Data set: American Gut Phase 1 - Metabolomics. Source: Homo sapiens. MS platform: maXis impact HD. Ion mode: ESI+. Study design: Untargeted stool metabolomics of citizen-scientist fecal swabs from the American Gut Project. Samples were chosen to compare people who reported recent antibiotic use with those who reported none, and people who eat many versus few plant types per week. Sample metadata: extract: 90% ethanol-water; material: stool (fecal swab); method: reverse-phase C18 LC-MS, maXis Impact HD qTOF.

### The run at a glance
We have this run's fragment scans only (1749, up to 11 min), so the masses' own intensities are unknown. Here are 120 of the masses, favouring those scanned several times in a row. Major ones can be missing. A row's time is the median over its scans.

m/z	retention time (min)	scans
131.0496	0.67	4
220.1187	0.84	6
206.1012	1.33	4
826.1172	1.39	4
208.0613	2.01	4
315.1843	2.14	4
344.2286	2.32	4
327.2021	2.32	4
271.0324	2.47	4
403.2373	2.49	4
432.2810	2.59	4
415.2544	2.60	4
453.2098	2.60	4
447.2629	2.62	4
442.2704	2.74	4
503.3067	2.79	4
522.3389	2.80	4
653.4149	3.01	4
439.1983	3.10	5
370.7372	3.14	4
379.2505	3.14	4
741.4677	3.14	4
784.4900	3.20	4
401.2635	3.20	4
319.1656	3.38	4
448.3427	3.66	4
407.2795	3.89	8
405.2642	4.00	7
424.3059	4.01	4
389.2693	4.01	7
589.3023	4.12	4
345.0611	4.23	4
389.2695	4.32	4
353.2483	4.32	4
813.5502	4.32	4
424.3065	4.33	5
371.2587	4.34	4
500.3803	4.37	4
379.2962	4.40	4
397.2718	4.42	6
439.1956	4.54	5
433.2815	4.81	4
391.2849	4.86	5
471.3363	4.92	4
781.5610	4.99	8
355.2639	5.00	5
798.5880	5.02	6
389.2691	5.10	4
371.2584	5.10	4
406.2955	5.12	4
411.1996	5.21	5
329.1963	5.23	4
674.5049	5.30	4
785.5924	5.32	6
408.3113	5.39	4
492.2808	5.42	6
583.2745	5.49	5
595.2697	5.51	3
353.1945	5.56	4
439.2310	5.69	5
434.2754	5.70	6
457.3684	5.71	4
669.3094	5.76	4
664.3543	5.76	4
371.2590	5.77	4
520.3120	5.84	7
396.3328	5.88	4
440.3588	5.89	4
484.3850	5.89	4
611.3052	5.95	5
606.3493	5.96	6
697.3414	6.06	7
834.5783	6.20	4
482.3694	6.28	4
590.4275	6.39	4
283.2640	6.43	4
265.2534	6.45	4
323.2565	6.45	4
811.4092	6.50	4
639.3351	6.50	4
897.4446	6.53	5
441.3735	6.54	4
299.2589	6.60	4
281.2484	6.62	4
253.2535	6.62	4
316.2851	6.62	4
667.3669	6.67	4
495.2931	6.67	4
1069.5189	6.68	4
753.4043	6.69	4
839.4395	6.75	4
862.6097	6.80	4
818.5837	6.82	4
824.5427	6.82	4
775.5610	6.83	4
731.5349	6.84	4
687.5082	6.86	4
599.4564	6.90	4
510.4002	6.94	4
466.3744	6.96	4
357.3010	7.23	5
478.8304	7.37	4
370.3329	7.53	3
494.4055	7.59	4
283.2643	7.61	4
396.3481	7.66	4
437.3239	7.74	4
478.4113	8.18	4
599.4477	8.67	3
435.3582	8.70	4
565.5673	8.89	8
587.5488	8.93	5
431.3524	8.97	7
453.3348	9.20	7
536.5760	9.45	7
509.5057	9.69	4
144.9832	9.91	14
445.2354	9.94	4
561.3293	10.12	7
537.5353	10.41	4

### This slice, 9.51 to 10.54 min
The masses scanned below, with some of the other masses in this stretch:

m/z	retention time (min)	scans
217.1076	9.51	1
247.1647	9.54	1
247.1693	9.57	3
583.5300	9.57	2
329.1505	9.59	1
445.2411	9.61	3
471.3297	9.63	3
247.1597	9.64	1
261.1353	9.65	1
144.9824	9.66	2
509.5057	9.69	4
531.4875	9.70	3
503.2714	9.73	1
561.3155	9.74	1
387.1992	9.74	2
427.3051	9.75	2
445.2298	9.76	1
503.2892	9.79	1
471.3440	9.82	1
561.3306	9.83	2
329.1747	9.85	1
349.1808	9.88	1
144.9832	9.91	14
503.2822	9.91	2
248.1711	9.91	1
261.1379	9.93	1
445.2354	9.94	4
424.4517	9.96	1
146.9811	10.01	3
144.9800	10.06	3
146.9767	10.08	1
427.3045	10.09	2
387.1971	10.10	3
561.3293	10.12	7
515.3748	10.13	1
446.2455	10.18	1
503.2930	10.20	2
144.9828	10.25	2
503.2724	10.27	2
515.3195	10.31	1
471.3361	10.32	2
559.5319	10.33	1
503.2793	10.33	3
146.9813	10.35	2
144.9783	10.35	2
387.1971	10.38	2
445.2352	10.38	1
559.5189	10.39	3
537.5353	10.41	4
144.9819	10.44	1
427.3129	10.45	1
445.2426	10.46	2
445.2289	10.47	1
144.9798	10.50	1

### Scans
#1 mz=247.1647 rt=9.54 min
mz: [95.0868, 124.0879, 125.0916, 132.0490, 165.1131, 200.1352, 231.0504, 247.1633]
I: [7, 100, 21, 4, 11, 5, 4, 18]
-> Tentative composition C11H23N2O4+. This scan alone may not settle the call.
Peak formulas, by exact mass: 95.0868 C7H11+; 165.1131 C7H17O4+; 247.1633 C11H23N2O4+ (precursor)

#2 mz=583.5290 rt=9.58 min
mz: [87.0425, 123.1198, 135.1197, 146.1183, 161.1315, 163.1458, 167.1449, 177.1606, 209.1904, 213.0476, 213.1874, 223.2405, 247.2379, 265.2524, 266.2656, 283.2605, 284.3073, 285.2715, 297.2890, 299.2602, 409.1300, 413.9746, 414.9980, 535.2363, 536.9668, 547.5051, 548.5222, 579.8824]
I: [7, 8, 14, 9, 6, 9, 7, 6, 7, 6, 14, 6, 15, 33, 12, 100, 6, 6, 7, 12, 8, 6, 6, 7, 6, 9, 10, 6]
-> Ion formula C36H71O5+; adduct and structure open.

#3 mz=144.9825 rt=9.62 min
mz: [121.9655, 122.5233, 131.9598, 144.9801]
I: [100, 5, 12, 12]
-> Tentative composition C5H2N2NaS+. This scan alone may not settle the call. Some main peaks are unassigned, so the spectrum may be mixed.

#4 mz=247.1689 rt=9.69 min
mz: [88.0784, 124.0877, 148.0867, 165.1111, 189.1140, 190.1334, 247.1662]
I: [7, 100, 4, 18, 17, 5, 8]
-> Tentative composition C12H19N6+.
Peak formulas, by exact mass: 124.0877 C6H10N3+; 148.0867 C8H10N3+; 189.1140 C10H13N4+; 190.1334 C11H16N3+; 247.1662 C12H19N6+ (precursor)

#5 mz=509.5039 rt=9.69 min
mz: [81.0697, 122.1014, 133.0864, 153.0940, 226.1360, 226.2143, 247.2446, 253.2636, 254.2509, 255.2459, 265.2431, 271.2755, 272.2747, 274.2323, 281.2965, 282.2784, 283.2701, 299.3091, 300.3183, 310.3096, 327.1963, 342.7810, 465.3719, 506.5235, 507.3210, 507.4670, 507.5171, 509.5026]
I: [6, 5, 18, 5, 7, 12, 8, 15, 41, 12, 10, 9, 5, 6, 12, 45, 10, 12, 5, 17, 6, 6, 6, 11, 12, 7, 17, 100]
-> Tentative composition C32H65N2O2+. This scan alone may not settle the call.

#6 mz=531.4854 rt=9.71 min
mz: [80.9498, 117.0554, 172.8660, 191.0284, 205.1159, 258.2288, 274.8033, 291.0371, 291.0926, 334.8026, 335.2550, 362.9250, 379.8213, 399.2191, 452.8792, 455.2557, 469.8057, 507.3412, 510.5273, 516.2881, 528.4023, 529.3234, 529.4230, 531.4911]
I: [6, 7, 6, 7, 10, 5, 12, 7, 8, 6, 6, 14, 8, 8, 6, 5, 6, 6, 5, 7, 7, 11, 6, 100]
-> Tentative composition C32H64N2NaO2+. This ion alone may not settle the call.

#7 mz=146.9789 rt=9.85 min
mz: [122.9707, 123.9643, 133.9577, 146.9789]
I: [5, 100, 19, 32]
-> Reads as inorganic or metal-containing ion.

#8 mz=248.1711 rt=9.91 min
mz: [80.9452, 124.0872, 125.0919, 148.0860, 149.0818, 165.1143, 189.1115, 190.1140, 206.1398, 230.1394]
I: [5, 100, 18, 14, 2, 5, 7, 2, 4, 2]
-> Tentative composition C12H19N6+. The selected precursor is its M+1 isotope peak.

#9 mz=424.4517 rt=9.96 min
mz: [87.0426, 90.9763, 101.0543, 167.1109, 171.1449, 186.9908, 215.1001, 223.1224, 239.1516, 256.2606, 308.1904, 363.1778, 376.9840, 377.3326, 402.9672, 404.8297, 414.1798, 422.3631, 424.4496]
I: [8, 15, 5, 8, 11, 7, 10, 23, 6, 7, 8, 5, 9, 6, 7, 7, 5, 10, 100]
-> Tentative composition C28H58NO+. This scan alone may not settle the call.

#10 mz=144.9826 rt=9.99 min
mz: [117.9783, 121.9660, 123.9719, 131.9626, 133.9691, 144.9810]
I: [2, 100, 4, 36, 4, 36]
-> Tentative composition C5H2N2NaS+. This scan alone may not settle the call. Some main peaks are unassigned, so the spectrum may be mixed.

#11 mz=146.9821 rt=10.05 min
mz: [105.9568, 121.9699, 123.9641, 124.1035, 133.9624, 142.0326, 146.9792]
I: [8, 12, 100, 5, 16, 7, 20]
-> Reads as inorganic or metal-containing ion.

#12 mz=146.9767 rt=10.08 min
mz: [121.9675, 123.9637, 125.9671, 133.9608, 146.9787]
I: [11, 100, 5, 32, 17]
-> Reads as inorganic or metal-containing ion.

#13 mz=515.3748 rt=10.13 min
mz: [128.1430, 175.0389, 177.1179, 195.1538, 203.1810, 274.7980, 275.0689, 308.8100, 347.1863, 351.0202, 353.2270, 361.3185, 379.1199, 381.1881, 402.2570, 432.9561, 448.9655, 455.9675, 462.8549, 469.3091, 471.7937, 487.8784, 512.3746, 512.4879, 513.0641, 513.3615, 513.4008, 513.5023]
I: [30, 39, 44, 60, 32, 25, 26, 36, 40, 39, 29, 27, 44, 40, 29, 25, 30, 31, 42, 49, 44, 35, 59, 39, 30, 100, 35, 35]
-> Tentative composition C32H51O5+.

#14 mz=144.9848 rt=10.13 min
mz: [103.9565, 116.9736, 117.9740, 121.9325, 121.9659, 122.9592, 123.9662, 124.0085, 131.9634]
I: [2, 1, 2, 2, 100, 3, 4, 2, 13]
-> Reads as inorganic or metal-containing ion. This scan alone may not settle the call.

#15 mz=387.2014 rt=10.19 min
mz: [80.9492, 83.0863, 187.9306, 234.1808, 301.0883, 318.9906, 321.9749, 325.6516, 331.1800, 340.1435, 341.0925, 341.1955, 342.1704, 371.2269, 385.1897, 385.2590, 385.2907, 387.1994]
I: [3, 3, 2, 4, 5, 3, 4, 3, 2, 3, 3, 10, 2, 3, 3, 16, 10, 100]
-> Neutral losses: CH2O2 to 341.1955. Fragments with one fitting formula: 83.0863 C6H11+. Formula: undetermined. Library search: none.

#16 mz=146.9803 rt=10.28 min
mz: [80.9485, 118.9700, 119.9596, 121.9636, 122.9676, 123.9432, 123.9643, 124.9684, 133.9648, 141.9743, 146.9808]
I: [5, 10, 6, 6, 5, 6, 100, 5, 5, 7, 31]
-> Reads as inorganic or metal-containing ion.

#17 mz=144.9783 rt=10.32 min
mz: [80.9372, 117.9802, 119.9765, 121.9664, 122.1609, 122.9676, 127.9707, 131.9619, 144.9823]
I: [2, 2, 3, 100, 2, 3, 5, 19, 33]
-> Reads as inorganic or metal-containing ion.

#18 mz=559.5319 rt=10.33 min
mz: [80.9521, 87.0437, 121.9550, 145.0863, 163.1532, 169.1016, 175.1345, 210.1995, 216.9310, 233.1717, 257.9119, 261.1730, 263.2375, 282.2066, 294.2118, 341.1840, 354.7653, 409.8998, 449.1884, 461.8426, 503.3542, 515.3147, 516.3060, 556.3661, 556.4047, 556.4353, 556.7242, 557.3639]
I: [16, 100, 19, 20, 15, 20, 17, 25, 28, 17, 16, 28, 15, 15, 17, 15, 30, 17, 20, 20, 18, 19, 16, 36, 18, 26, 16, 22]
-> Fragments with one fitting formula: 169.1016 C13H13+, 87.0437 C4H7O2+. Formula: undetermined. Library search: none.

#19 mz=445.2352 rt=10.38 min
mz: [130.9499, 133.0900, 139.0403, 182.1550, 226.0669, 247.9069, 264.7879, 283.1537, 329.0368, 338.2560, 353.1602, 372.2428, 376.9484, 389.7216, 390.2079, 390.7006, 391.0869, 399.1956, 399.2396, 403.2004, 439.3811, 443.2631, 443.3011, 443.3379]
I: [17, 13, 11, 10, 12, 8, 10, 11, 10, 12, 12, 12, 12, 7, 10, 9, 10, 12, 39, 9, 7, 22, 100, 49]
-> Neutral losses: C2H6O to 399.1956. Fragments with one fitting formula: 139.0403 C7H7O3+. Formula: undetermined. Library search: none.

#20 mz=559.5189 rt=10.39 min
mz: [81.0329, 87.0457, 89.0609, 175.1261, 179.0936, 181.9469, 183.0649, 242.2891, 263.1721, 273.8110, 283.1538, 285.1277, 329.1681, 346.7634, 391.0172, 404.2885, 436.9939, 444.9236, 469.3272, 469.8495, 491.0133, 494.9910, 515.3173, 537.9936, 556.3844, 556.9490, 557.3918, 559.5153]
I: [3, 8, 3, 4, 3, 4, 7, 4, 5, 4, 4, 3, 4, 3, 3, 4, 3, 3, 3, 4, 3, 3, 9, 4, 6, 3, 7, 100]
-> Tentative composition C34H68N2NaO2+. This ion alone may not settle the call.

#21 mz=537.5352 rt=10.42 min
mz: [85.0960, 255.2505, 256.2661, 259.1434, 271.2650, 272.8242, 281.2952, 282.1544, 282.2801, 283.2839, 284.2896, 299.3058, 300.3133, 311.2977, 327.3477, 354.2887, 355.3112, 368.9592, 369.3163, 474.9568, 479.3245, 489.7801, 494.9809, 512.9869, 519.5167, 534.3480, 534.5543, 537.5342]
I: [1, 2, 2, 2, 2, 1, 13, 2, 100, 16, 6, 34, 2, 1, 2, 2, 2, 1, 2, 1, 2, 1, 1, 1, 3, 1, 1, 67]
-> Tentatively N-[2-(hexadecanoylamino)ethyl]hexadecanamide, CCCCCCCCCCCCCCCC(=O)NCCNC(=O)CCCCCCCCCCCCCCC or a related isomer (C34H68N2O2, [M+H]+). Class: Fatty Acyls.
Peak formulas, by exact mass: 281.2952 C18H37N2+; 282.2801 C18H36NO+; 299.3058 C18H39N2O+; 537.5342 C34H69N2O2+ (precursor)

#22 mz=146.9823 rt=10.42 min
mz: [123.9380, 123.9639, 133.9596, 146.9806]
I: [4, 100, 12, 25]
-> Reads as inorganic or metal-containing ion.

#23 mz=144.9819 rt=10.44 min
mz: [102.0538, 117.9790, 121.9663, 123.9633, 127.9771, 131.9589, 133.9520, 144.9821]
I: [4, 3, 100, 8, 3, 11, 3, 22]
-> Reads as inorganic or metal-containing ion.

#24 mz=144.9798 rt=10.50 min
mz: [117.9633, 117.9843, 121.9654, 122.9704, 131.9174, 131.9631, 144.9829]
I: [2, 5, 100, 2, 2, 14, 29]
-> Reads as inorganic or metal-containing ion.

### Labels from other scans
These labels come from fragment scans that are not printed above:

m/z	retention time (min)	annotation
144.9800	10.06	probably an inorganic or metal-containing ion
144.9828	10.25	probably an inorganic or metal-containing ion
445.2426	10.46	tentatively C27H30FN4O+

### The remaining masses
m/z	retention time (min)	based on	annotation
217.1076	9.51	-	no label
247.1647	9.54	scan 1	tentatively C11H23N2O4+
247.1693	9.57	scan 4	tentatively C12H19N6+
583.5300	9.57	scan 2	probably C36H71O5+
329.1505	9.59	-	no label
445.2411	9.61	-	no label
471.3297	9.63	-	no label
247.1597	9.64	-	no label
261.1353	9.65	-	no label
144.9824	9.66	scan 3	tentatively C5H2N2NaS+ (the spectrum may be mixed)
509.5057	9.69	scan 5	tentatively C32H65N2O2+
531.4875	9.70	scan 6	tentatively C32H64N2NaO2+
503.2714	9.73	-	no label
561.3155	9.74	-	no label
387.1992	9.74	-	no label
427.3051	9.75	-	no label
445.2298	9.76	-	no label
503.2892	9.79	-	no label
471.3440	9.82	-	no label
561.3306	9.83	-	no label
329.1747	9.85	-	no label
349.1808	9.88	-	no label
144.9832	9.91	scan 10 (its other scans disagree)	tentatively C5H2N2NaS+ (the spectrum may be mixed)
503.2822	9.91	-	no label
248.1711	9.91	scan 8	perhaps an isotope peak of C12H19N6+
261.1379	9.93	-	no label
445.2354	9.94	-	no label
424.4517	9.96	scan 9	tentatively C28H58NO+
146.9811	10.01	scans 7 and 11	probably an inorganic or metal-containing ion
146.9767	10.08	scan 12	probably an inorganic or metal-containing ion
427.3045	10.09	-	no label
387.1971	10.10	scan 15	no label
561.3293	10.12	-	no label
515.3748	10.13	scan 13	tentatively C32H51O5+
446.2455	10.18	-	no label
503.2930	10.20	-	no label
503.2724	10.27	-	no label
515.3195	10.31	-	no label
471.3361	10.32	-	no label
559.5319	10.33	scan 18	no label
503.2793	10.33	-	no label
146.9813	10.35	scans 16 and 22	probably an inorganic or metal-containing ion
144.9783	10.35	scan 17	probably an inorganic or metal-containing ion
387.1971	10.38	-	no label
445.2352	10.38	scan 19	no label
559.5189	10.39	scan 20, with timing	probably [M+Na]+ of the molecule that gives 537.5353 (tentatively N-[2-(hexadecanoylamino)ethyl]hexadecanamide or an isomer), usually a lab contaminant
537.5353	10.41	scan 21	tentatively N-[2-(hexadecanoylamino)ethyl]hexadecanamide or an isomer, C34H68N2O2 [M+H]+, usually a lab contaminant
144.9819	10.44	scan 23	probably an inorganic or metal-containing ion
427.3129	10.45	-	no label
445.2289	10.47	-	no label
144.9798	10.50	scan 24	probably an inorganic or metal-containing ion

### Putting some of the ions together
- At 10.41 min, 2 masses probably come from one molecule, tentatively N-[2-(hexadecanoylamino)ethyl]hexadecanamide or an isomer (C34H68N2O2), usually a lab contaminant: 537.5353 [M+H]+ and 559.5189 [M+Na]+.